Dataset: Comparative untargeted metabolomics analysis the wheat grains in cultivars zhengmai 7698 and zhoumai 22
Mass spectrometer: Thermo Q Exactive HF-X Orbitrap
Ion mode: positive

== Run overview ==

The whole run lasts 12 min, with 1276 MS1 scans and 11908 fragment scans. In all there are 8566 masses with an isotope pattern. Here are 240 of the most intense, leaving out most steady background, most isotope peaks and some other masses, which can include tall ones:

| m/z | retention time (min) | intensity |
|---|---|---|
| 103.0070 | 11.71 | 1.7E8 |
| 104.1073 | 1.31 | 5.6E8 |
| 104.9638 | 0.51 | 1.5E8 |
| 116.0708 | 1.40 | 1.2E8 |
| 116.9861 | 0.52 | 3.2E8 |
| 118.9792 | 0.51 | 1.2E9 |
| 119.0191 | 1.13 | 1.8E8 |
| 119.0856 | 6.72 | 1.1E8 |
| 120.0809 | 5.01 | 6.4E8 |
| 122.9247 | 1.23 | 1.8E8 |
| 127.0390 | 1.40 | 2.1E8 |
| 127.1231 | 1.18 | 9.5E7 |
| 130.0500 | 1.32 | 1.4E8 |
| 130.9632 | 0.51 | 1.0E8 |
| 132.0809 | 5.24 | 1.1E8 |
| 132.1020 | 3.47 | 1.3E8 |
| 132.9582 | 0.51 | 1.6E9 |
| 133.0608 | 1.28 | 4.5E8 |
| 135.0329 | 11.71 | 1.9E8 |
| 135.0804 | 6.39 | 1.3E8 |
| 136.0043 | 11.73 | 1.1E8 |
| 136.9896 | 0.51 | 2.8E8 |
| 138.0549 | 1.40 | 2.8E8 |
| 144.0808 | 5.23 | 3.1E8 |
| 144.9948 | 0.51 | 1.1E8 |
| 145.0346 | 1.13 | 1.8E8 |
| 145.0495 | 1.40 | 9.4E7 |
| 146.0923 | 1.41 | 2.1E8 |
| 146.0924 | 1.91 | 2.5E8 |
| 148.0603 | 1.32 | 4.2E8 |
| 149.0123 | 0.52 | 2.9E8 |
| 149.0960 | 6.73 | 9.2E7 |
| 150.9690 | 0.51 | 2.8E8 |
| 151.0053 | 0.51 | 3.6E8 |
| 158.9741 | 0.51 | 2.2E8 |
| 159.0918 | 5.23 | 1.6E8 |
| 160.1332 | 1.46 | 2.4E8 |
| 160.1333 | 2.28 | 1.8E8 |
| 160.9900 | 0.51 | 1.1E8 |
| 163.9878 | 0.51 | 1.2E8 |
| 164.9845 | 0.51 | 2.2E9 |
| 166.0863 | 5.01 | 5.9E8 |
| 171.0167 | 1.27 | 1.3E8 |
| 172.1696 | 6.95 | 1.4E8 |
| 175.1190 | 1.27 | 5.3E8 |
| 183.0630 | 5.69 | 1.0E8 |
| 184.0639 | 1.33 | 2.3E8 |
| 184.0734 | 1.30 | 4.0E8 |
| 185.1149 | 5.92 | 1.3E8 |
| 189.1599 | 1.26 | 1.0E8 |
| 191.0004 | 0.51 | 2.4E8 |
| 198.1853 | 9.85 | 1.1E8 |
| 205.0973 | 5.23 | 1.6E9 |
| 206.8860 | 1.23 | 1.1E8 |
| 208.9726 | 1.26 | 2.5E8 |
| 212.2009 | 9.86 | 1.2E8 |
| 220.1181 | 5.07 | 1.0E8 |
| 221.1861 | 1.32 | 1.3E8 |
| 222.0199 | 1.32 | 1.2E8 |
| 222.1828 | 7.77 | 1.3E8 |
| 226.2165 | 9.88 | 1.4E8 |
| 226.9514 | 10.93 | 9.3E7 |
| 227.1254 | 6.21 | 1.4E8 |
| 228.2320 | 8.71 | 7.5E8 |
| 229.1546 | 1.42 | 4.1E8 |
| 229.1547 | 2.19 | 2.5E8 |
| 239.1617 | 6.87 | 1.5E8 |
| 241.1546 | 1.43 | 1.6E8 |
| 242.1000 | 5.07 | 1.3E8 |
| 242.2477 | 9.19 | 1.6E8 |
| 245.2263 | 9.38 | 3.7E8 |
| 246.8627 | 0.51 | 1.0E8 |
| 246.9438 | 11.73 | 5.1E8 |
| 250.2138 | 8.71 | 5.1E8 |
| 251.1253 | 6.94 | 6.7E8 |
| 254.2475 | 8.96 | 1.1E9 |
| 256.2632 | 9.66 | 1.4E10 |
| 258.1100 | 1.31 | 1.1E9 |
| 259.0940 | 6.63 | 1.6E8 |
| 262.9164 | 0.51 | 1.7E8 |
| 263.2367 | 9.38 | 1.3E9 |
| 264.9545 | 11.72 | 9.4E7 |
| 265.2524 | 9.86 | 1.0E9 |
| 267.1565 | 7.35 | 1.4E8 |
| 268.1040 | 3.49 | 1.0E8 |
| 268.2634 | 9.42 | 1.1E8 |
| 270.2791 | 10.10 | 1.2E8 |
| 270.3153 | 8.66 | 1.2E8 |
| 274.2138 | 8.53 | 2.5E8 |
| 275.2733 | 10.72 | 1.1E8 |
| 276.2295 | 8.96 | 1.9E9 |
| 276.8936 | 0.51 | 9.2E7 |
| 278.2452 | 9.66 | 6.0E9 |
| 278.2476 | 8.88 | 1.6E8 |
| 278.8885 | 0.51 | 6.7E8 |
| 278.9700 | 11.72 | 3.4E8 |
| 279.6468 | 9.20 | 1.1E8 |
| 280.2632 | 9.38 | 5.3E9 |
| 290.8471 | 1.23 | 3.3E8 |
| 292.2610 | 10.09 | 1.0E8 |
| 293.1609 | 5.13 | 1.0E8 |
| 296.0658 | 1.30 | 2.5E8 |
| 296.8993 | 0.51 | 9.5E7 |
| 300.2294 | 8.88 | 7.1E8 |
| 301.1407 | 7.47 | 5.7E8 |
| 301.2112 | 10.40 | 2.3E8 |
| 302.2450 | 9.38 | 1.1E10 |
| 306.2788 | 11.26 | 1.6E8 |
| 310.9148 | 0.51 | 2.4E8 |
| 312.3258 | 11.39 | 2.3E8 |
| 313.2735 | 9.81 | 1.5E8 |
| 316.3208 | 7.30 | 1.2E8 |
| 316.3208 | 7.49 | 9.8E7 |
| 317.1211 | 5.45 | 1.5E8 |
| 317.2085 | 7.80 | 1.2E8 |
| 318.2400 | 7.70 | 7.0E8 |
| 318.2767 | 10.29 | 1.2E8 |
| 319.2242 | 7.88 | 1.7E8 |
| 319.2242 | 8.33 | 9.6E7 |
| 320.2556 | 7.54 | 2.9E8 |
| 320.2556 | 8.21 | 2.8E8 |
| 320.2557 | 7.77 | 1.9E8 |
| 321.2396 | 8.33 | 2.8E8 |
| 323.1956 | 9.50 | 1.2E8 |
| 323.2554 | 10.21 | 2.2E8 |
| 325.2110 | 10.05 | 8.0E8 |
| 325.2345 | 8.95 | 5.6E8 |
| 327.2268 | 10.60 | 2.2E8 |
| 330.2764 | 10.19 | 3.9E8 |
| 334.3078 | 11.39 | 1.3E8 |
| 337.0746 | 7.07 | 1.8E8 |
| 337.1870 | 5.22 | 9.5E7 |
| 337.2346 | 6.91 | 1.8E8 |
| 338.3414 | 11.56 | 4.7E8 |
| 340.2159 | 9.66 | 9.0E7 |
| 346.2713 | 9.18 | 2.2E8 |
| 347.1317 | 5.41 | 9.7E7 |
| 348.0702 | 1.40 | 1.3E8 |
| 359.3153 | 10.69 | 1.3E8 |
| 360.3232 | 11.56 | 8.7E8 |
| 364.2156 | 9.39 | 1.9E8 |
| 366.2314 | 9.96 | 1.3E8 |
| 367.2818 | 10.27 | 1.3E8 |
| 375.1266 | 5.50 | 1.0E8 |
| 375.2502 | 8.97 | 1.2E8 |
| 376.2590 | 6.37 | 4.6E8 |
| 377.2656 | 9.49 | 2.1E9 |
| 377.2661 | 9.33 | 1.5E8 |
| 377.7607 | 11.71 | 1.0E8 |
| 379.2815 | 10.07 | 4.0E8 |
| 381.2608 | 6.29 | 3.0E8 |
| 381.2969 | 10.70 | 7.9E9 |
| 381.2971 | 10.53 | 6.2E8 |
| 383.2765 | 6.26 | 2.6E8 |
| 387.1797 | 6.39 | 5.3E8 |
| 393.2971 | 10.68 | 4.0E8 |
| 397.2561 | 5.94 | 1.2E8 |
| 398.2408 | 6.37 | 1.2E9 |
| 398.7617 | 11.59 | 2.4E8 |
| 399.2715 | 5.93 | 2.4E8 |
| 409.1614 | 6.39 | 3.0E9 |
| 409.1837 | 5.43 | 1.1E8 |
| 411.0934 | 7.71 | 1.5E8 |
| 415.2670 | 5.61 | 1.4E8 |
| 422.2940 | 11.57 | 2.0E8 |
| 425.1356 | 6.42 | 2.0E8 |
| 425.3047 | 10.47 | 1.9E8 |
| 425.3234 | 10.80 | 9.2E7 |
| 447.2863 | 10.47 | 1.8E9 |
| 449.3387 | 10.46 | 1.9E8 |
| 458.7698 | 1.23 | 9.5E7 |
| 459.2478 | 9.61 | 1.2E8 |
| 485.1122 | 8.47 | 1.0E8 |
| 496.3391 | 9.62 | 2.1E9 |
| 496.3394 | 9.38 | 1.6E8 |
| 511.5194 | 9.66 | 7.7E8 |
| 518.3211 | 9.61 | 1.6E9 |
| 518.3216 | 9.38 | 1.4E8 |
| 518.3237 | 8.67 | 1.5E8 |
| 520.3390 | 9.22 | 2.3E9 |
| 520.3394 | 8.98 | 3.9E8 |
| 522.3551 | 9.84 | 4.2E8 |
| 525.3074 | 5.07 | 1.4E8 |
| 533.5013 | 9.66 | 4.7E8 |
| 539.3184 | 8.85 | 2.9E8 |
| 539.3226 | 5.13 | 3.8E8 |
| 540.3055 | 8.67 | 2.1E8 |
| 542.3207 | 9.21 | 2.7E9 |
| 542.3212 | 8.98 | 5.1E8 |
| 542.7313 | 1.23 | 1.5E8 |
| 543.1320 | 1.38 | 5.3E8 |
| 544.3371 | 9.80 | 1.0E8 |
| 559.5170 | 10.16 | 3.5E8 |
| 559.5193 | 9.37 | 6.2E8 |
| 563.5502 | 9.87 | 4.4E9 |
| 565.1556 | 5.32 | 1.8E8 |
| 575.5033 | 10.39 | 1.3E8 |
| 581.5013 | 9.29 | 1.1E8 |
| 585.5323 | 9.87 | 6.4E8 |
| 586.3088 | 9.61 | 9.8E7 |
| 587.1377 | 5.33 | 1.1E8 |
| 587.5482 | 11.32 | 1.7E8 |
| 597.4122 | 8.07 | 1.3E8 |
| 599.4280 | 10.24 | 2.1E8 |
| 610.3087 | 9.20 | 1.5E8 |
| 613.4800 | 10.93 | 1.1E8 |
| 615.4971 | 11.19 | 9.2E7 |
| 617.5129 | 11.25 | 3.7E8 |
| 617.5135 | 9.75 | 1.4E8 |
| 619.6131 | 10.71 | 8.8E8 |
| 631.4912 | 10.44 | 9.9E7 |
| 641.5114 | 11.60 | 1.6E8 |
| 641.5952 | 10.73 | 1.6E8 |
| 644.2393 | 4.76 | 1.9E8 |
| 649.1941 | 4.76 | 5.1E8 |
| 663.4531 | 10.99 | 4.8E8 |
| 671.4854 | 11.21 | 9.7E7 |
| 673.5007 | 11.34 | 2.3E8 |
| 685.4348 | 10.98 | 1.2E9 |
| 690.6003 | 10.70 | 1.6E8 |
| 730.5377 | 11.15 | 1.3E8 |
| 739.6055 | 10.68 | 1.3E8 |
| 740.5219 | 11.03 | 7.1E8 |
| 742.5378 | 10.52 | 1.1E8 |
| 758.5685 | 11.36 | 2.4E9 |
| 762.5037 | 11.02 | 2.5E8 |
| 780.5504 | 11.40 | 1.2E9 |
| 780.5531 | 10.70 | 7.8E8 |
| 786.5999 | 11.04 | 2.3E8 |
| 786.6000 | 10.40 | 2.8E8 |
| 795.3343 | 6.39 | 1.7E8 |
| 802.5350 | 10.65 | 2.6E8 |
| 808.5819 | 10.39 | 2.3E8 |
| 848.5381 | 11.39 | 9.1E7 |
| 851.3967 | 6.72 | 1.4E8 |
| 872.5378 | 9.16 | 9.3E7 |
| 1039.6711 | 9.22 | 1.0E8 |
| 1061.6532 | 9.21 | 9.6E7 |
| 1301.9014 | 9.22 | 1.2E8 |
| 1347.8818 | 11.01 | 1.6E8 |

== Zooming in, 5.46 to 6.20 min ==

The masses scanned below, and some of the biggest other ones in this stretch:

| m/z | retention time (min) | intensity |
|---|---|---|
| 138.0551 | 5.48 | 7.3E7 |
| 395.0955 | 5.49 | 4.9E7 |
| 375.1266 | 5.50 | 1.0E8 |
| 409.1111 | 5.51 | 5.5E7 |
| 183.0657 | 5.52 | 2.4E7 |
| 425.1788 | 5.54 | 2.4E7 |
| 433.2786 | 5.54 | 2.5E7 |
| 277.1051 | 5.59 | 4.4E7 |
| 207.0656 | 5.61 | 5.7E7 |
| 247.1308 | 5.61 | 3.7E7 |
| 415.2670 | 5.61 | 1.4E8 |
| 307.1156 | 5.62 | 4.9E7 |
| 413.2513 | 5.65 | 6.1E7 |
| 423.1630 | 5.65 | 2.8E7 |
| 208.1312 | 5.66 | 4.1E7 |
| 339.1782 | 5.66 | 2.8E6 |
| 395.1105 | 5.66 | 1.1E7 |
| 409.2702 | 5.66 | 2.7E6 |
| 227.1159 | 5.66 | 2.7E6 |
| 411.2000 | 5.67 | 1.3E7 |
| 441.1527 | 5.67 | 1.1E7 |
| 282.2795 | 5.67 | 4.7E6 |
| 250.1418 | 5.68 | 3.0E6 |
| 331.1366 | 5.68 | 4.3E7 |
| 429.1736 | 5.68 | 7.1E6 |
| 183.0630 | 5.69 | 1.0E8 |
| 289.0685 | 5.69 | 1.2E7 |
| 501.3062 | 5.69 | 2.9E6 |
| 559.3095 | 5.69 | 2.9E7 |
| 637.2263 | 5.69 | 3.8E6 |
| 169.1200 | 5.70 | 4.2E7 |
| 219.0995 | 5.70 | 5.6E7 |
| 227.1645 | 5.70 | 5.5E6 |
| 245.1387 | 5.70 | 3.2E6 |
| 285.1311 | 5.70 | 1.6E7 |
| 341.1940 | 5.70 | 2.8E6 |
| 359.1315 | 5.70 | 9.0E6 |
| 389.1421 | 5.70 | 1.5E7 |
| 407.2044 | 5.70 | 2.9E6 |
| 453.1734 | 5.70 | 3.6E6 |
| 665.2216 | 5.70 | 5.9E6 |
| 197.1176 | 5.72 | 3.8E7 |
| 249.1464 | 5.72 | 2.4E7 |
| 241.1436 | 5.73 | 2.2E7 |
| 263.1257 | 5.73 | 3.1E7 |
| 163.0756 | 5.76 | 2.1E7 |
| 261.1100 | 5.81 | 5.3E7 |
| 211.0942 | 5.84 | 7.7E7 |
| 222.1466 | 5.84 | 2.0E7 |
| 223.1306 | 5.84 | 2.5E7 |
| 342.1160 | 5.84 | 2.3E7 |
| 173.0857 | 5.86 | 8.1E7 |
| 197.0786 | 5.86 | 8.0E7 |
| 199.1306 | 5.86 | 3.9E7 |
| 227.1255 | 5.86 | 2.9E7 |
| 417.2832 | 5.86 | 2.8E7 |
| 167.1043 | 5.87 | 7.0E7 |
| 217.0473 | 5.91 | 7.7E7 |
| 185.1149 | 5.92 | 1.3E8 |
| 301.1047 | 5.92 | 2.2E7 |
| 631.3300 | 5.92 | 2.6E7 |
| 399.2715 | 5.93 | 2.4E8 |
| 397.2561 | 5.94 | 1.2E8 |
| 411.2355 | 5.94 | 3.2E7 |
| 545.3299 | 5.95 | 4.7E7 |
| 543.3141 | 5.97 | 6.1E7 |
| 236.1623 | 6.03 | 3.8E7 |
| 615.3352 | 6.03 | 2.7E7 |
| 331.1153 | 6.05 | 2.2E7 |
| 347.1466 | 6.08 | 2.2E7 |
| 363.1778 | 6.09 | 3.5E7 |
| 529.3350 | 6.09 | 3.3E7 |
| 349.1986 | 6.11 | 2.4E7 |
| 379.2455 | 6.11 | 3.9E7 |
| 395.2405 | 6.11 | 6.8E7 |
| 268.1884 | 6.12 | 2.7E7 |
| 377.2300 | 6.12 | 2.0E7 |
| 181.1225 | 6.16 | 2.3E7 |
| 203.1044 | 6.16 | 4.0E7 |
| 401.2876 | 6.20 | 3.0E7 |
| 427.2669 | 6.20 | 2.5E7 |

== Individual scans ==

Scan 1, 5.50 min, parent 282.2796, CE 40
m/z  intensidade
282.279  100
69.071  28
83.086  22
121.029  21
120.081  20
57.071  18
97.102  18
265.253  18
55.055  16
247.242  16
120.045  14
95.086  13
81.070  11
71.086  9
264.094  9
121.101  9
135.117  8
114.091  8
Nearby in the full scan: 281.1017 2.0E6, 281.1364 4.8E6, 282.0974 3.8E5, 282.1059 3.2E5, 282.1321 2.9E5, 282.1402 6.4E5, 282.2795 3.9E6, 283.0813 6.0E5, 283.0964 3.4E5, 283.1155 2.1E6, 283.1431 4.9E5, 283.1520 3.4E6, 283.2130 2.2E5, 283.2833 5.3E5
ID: Fragment formulas: 265.253 C18H33O+, 97.102 C7H13+, 83.086 C6H11+, 69.071 C5H9+, 57.071 C4H9+, 55.055 C4H7+. The ion is C18H36NO+. Confidence 0.98. Class: Fatty Acyls.

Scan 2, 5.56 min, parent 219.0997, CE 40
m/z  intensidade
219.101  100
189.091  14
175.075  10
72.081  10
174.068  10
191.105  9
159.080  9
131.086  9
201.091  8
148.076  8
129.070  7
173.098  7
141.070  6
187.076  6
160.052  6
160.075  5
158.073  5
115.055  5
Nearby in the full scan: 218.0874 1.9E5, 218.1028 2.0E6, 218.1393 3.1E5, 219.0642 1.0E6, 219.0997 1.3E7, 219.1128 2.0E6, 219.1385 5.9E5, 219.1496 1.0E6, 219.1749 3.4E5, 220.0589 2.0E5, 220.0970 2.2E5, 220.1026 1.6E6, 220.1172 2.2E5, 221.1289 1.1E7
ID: Precursor loses H2O to 201.091, CO to 191.105. The ion is C11H16NaO3+. Another ion of the same compound would help confirm this.

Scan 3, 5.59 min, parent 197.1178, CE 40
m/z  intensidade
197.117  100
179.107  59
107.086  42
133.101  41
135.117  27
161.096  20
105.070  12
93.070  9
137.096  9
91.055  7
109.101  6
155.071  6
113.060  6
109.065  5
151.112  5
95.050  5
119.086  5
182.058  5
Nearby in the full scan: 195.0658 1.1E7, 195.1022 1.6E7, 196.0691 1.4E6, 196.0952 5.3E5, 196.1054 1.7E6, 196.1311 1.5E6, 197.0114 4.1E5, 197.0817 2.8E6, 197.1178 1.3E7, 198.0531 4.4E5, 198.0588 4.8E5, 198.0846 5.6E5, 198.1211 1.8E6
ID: Assigned product ions: 179.107 C11H15O2+, 161.096 C11H13O+, 135.117 C10H15+, 133.101 C10H13+, 107.086 C8H11+, 105.070 C8H9+. C11H16O3, seen as [M+H]+. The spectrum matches Loliolide, CC1(C)CC(O)CC2(C)OC(=O)C=C12 (MSI level 2). Class: Organoheterocyclic compounds > Benzofurans.

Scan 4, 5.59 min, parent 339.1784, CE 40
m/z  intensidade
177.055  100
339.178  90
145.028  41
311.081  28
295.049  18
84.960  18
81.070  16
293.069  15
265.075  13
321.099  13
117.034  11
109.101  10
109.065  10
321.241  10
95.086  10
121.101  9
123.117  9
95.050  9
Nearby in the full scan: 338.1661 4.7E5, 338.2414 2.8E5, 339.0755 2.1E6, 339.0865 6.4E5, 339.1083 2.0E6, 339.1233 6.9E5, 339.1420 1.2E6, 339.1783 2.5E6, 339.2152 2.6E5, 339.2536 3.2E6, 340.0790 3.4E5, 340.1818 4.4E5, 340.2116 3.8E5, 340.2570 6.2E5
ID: Tentative composition C16H28NaO6+. Another ion of the same compound would help confirm this. Confidence 0.58. The spectrum may be mixed.

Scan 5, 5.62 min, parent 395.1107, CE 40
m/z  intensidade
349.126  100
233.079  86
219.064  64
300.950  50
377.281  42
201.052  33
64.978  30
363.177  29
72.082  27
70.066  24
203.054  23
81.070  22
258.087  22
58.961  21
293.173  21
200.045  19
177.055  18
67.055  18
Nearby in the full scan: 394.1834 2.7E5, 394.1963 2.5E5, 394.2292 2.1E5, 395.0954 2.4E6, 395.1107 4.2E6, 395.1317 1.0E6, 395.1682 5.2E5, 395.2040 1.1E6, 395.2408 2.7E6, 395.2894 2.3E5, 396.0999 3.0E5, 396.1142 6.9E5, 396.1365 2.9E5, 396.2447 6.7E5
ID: By mass alone: 81.070 C6H9+, 72.082 C4H10N+, 70.066 C4H8N+, 67.055 C5H7+. Commonly read as 70.066 (proline immonium), though other structures fit. The spectrum may be mixed.

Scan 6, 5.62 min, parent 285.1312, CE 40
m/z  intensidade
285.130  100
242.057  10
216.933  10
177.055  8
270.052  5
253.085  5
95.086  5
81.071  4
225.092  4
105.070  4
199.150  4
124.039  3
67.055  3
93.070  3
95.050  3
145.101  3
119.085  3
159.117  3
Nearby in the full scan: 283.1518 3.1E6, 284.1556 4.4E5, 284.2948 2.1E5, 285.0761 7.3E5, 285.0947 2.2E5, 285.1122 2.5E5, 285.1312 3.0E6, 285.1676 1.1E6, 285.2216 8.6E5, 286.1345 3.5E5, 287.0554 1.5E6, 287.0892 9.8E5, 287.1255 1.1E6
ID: By mass alone: 105.070 C8H9+, 95.086 C7H11+, 93.070 C7H9+, 81.071 C6H9+, 67.055 C5H7+. The spectrum may be mixed.

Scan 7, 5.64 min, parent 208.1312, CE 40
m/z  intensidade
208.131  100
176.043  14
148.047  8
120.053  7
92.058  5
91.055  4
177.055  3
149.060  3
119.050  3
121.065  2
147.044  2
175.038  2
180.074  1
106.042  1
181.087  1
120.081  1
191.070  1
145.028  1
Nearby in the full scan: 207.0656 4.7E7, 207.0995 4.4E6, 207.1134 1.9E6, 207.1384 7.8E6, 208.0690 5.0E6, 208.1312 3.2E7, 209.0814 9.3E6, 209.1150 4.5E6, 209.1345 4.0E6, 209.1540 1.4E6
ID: By mass alone: 120.081 C8H10N+.

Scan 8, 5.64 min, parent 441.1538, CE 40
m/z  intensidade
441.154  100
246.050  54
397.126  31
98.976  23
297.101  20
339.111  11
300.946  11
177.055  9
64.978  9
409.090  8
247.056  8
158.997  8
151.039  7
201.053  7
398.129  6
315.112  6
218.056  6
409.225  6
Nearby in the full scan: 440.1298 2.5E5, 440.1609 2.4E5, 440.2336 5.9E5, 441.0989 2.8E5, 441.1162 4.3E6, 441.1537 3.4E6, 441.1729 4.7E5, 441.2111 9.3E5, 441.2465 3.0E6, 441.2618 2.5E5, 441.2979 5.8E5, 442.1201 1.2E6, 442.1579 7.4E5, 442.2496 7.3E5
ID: Not annotated. The spectrum may be mixed.

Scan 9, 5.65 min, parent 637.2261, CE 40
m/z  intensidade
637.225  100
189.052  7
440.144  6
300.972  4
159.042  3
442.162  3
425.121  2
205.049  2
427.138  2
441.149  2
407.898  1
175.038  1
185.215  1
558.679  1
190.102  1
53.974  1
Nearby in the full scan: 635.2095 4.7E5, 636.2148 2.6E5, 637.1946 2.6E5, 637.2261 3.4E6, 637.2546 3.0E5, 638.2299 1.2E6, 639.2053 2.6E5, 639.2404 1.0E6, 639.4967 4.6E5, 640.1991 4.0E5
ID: Assigned product ions: 425.121 C21H22NaO8+, 189.052 C9H10NaO3+, 159.042 C8H8NaO2+. Likely formula C32H38O12 ([M+Na]+, ion C32H38NaO12+). Confidence 0.93. Class: Furanoid lignans.
Ranked candidates for C32H38O12 [M+Na]+: buddlenol C, COc1cc(C(O)C(CO)Oc2c(OC)cc(C3OCC4C(c5cc(OC)c(O)c(OC)c5)OCC34)cc2OC)ccc1O (13%); COc1cc(C2OCC3C(c4cc(OC)c(OC(CO)C(O)c5cccc(O)c5OC)c(OC)c4)OCC23)cc(OC)c1O (5%); something else (82%)

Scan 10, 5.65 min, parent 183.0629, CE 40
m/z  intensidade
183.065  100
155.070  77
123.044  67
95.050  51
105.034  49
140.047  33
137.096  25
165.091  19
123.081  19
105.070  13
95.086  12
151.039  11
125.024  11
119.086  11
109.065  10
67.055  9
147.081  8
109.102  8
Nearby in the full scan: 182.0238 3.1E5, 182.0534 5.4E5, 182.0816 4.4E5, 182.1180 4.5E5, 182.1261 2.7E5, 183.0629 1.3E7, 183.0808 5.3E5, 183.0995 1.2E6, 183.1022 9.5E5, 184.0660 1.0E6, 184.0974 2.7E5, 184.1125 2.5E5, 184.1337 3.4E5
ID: By mass alone: 125.024 C6H5O3+, 67.055 C5H7+.

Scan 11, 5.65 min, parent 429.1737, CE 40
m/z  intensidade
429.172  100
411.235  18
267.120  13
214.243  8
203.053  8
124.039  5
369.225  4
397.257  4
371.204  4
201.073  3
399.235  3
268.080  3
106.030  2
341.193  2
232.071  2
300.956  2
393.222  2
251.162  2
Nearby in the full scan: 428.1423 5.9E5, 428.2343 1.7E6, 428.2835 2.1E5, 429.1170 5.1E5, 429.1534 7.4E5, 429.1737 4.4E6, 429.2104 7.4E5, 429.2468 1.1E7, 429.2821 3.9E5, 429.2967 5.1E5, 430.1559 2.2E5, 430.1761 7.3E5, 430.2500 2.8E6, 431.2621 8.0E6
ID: Precursor loses C6H10O5 to 267.120. The spectrum may be mixed.

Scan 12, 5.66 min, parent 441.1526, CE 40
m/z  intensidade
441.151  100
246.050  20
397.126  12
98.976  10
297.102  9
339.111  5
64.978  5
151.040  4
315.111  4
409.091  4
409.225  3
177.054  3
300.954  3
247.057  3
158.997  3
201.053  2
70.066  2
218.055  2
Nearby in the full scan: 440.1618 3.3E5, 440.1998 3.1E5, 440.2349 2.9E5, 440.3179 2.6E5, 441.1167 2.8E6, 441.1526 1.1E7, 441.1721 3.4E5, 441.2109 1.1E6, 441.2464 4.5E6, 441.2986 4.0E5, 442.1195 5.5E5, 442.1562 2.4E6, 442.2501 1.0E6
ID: By mass alone: 70.066 C4H8N+.

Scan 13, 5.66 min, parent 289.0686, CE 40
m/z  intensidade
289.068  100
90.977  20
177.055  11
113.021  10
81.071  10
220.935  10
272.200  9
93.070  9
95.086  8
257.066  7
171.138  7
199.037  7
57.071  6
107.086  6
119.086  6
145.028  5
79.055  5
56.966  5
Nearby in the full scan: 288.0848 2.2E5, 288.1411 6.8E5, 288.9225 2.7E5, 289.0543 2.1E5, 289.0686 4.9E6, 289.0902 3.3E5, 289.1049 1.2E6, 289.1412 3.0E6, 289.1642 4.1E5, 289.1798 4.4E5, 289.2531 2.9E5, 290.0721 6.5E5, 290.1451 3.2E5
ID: Assigned ions: 177.055 C10H9O3+, 113.021 C3H6NaO3+, 93.070 C7H9+, 81.071 C6H9+. Likely formula C13H14O6 ([M+Na]+, ion C13H14NaO6+). Confidence 0.80. The spectrum may be mixed.

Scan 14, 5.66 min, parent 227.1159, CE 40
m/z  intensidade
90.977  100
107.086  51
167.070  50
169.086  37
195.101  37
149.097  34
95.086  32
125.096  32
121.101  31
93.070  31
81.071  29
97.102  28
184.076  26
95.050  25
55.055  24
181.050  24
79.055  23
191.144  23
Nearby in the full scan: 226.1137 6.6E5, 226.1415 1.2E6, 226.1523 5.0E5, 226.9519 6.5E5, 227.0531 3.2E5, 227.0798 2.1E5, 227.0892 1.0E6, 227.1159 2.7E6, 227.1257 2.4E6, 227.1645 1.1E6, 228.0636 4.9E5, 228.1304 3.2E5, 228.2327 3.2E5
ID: By mass alone: 149.097 C10H13O+, 121.101 C9H13+, 107.086 C8H11+, 95.086 C7H11+, 93.070 C7H9+. The spectrum may be mixed.

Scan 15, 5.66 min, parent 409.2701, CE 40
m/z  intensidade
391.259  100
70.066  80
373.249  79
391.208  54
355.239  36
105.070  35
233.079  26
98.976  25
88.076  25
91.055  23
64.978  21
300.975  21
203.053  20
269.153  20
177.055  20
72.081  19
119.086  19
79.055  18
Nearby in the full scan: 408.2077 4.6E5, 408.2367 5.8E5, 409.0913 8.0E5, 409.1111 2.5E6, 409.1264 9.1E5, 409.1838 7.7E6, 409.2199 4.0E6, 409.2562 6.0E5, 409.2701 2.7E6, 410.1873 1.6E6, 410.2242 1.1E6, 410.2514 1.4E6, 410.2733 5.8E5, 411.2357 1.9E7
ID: Precursor loses 2 H2O to 373.249, 3 H2O to 355.239. Tentative composition C22H37N2O5+. A better scan would help confirm this. Confidence 0.79. The spectrum may be mixed.

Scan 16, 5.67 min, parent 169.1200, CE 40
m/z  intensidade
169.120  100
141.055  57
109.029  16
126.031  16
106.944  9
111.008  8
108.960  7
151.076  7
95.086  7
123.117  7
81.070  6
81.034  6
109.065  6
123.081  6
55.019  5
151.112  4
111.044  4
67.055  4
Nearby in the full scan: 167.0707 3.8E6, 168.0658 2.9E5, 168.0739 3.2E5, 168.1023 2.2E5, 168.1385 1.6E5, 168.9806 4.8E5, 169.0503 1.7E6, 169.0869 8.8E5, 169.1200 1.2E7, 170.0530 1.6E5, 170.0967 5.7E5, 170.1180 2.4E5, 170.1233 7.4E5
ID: By mass alone: 123.081 C8H11O+, 109.065 C7H9O+, 95.086 C7H11+.

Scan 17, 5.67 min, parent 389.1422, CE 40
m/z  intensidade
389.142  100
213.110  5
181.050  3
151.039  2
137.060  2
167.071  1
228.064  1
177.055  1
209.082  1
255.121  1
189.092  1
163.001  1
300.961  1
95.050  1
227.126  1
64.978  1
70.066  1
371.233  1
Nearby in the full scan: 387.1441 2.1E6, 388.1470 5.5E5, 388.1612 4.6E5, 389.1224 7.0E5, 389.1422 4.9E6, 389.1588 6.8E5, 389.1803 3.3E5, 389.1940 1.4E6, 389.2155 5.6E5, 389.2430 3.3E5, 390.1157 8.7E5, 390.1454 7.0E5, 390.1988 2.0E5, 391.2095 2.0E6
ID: Precursor loses C6H8O6 to 213.110. By mass alone: 95.050 C6H7O+, 70.066 C4H8N+. Commonly read as 70.066 (proline immonium), though other structures fit.

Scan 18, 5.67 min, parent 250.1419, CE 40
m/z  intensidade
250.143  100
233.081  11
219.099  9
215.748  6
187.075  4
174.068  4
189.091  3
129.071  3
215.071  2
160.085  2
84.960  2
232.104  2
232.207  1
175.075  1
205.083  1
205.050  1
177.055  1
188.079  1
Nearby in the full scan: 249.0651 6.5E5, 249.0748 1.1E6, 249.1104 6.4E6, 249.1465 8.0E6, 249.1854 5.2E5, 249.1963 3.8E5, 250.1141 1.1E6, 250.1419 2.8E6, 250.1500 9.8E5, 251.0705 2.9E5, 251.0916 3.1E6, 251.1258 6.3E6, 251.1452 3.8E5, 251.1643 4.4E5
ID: Precursor loses CH5N to 219.099, C2H7N to 205.083. Tentative composition C12H21NNaO3+. Another ion of the same compound would help confirm this.

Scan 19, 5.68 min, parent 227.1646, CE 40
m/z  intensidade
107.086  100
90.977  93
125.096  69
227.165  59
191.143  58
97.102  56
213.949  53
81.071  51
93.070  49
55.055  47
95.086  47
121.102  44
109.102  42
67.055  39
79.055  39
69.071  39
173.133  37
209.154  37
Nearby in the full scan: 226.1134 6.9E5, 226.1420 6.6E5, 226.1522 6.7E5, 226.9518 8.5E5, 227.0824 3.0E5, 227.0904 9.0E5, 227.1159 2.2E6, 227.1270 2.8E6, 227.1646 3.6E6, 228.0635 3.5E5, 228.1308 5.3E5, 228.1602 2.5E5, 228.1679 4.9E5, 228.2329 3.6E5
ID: Precursor loses H2O to 209.154, 2 H2O to 191.143, 3 H2O to 173.133. Peaks explained: 191.143 C13H19O+, 125.096 C8H13O+, 107.086 C8H11+. Likely formula C13H22O3 ([M+H]+, ion C13H23O3+). Confidence 0.84. The spectrum may be mixed.

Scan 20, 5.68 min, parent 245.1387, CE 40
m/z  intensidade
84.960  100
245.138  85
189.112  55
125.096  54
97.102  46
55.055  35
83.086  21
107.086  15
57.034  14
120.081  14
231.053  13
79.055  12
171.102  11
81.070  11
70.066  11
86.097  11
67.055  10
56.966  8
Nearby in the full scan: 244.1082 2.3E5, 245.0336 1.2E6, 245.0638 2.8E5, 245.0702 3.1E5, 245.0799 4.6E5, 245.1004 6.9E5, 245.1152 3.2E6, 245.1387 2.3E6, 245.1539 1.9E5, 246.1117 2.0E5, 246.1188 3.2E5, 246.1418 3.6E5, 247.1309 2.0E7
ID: By mass alone: 107.086 C8H11+, 97.102 C7H13+, 83.086 C6H11+, 57.034 C3H5O+, 55.055 C4H7+. The spectrum may be mixed.

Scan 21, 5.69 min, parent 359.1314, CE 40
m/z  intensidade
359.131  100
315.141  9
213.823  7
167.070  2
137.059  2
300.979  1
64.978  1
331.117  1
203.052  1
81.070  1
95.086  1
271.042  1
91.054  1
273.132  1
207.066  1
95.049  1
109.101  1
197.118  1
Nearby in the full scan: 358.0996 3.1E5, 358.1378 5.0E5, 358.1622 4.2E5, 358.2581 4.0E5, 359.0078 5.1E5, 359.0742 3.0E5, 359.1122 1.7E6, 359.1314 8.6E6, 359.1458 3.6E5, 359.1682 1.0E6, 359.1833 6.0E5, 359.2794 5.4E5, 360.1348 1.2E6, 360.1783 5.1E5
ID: Precursor loses CO2 to 315.141. Likely formula C14H24O9 ([M+Na]+, ion C14H24NaO9+). A better scan would help confirm this. Confidence 0.91.

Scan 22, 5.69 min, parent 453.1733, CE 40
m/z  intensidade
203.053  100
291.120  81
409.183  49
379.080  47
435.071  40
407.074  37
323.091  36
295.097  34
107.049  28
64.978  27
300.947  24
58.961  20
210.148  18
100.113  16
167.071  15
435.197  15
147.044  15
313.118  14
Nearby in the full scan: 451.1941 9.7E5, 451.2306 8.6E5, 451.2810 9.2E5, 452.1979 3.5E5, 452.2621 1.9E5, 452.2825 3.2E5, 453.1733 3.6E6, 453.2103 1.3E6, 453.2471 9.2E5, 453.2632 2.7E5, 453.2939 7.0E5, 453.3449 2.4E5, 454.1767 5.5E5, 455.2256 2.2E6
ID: Precursor loses C6H10O5 to 291.120. By mass alone: 107.049 C7H7O+, 100.113 C6H14N+.

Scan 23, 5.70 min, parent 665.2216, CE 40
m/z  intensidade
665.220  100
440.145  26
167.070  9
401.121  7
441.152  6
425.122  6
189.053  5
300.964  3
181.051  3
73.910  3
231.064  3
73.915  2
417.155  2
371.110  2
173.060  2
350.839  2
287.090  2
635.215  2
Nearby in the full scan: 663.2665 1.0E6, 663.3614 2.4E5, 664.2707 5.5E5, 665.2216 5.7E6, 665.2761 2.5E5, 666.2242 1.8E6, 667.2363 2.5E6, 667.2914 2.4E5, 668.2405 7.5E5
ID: Likely formula C33H38O13 ([M+Na]+, ion C33H38NaO13+). Confidence 0.83.

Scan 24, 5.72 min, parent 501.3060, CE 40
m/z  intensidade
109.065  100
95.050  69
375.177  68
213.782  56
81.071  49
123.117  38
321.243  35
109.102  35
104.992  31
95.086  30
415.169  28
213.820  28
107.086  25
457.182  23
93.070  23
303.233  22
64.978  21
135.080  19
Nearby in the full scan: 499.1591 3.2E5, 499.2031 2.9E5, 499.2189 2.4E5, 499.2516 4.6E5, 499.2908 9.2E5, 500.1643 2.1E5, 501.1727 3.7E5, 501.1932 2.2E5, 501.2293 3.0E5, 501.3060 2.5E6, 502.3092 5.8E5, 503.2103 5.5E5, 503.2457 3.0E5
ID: Precursor loses C6H12O6 to 321.243. Assigned ions: 321.243 C20H33O3+, 123.117 C9H15+, 109.102 C8H13+, 109.065 C7H9O+, 95.050 C6H7O+, 81.071 C6H9+. Likely formula C26H44O9 ([M+H]+, ion C26H45O9+). Confidence 0.83.

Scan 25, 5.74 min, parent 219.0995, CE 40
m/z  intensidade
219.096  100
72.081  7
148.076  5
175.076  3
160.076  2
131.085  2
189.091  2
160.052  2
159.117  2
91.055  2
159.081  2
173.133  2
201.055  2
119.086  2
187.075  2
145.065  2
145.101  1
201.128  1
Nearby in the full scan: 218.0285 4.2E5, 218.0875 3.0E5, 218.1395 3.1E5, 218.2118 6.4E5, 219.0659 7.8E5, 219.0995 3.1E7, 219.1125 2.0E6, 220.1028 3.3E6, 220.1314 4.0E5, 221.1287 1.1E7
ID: Elutes with scan 3, and together they fit one molecule, C11H16O3, as [M+H]+ there and [M+Na]+ here. From this scan alone: By mass alone: 145.101 C11H13+, 131.085 C10H11+, 119.086 C9H11+, 91.055 C7H7+, 72.081 C4H10N+. Commonly read as 91.055 (benzyl or tropylium), though other structures fit.

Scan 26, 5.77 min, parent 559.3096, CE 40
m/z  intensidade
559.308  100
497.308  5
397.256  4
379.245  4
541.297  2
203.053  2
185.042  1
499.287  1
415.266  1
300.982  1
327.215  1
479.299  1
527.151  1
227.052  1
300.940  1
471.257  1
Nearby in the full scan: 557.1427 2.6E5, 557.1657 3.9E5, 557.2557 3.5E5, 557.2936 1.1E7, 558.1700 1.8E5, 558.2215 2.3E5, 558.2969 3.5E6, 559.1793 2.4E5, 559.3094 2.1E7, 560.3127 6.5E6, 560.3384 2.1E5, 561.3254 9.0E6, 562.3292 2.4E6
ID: Precursor loses C6H10O5 to 397.256. Tentative composition C26H48NaO11+. Confidence 0.51.

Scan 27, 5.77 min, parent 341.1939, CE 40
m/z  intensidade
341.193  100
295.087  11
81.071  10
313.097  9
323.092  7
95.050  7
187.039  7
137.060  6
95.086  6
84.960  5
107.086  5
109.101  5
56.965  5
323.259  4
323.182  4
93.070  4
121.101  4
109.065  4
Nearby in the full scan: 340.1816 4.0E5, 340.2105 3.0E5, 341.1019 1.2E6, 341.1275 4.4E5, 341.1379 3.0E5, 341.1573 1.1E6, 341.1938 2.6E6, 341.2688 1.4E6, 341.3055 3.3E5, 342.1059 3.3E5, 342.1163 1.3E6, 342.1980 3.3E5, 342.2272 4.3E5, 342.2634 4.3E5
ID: Tentative composition C16H30NaO6+. This spectrum alone may not be enough to confirm it. Confidence 0.64. The spectrum may be mixed.

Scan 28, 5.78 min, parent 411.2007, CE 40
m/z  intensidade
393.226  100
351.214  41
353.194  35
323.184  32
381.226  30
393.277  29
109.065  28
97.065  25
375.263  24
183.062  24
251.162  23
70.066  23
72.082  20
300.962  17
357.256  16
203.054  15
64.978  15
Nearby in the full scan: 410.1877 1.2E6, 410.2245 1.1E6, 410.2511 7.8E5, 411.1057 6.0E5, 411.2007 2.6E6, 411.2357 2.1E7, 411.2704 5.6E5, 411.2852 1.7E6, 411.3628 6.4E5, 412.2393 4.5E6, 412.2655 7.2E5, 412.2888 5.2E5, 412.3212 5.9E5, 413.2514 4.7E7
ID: By mass alone: 109.065 C7H9O+, 97.065 C6H9O+, 72.082 C4H10N+, 70.066 C4H8N+. Commonly read as 70.066 (proline immonium), though other structures fit. The spectrum may be mixed.

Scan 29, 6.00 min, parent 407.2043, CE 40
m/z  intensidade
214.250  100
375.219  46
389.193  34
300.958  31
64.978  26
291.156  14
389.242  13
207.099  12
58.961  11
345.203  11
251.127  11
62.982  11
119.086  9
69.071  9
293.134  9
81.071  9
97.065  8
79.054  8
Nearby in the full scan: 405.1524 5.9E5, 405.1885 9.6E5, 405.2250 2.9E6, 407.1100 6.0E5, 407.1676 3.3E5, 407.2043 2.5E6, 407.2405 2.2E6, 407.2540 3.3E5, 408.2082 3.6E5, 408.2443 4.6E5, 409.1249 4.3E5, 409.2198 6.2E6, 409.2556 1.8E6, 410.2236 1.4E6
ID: By mass alone: 119.086 C9H11+, 81.071 C6H9+, 79.054 C6H7+, 69.071 C5H9+. The spectrum may be mixed.

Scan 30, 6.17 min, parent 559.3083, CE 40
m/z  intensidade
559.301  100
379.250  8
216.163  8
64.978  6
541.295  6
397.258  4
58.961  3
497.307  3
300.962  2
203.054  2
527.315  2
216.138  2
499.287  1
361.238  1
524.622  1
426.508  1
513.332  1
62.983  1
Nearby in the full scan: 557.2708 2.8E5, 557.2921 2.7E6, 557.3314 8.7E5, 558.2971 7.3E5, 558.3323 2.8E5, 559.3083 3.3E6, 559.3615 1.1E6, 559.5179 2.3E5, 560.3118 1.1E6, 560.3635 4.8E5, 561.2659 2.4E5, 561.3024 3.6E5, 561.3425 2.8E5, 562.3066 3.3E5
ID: Precursor loses C2H4O2 to 499.287, C6H10O5 to 397.258.

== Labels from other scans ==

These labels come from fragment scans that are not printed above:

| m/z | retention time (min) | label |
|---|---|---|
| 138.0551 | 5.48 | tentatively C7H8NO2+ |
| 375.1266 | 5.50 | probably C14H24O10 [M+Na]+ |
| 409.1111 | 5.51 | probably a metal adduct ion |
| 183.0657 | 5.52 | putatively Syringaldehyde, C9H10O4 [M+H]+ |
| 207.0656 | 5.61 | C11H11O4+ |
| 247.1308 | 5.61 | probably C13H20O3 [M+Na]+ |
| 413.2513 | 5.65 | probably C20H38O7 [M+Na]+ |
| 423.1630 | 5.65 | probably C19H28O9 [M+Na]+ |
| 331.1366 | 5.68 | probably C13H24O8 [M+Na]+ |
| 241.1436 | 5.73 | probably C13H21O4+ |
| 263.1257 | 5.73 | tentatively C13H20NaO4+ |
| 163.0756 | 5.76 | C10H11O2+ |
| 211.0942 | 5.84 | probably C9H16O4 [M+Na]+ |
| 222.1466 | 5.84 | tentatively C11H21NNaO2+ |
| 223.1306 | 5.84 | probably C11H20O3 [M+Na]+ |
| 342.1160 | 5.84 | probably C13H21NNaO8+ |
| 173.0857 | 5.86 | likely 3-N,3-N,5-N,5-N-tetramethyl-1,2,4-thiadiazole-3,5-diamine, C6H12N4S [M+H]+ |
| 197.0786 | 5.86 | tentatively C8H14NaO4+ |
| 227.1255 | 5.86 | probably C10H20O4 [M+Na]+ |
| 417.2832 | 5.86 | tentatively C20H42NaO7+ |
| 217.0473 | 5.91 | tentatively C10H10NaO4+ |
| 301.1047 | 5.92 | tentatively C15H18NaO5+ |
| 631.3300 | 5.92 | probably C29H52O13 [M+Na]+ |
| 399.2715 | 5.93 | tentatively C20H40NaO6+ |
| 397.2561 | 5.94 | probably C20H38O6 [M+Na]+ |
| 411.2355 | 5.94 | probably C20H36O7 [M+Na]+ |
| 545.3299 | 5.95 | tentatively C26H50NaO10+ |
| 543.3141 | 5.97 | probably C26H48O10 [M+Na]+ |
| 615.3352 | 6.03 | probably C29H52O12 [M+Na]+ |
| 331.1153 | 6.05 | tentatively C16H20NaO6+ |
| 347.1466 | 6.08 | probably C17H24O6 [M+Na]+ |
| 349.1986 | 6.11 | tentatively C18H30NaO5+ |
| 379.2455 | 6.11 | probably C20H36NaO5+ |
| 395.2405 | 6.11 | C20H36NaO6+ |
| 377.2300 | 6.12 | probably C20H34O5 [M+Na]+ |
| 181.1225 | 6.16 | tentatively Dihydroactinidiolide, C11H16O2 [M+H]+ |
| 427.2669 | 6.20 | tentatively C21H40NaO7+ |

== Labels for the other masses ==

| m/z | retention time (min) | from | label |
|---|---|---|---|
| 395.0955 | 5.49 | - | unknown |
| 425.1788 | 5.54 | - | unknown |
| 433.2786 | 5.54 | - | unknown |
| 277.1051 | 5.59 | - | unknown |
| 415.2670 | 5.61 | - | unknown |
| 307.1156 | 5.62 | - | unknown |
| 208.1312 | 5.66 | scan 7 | unknown |
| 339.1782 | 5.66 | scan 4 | tentatively C16H28NaO6+ (the spectrum may be mixed) |
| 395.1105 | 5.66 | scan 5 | unknown |
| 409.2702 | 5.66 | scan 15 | tentatively C22H37N2O5+ (the spectrum may be mixed) |
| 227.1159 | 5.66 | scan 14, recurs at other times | unknown (perhaps background, or a peak's tail) |
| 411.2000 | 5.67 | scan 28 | unknown |
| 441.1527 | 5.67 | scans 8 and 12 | unknown |
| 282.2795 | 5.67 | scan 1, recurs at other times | C18H36NO+ (perhaps background, or a peak's tail) |
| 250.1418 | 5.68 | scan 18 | tentatively C12H21NNaO3+ |
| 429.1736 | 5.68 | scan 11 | unknown |
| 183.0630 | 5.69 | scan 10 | unknown |
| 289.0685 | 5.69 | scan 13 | probably C13H14O6 [M+Na]+ (the spectrum may be mixed) |
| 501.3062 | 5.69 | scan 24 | probably C26H44O9 [M+H]+ |
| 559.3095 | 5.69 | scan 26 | tentatively C26H48NaO11+ |
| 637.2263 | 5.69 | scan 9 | probably C32H38O12 [M+Na]+ |
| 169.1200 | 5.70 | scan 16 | unknown |
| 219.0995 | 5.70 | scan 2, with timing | probably [M+Na]+ of the molecule that gives 197.1176 (putatively Loliolide) |
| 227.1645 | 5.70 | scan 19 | probably C13H22O3 [M+H]+ (the spectrum may be mixed) |
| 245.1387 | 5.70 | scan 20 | unknown |
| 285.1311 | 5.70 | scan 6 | unknown |
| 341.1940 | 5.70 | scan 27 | tentatively C16H30NaO6+ (the spectrum may be mixed) |
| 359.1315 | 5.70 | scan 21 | probably C14H24O9 [M+Na]+ |
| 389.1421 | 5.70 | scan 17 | unknown |
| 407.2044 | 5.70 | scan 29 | unknown |
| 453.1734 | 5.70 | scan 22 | unknown |
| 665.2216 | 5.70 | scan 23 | probably C33H38O13 [M+Na]+ |
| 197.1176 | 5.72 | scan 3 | putatively Loliolide, C11H16O3 [M+H]+ |
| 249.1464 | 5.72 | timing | probably [M+Na]+ of the molecule that gives 227.1645 (C13H22O3) |
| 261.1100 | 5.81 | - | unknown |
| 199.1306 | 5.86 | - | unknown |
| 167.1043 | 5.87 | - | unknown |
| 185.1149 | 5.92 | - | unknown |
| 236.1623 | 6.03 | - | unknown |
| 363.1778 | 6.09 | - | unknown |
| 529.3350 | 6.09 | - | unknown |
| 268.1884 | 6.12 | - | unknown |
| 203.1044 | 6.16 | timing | probably [M+Na]+ of the molecule that gives 181.1225 (tentatively Dihydroactinidiolide) |
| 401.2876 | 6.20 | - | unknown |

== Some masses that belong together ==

- At 5.70 min, 2 masses probably come from one molecule, C13H22O3: 227.1645 [M+H]+ and 249.1464 [M+Na]+.
- At 5.72 min, 2 masses probably come from one molecule, putatively Loliolide (C11H16O3): 197.1176 [M+H]+ and 219.0995 [M+Na]+.
- At 6.16 min, 2 masses probably come from one molecule, tentatively Dihydroactinidiolide (C11H16O2): 181.1225 [M+H]+ and 203.1044 [M+Na]+.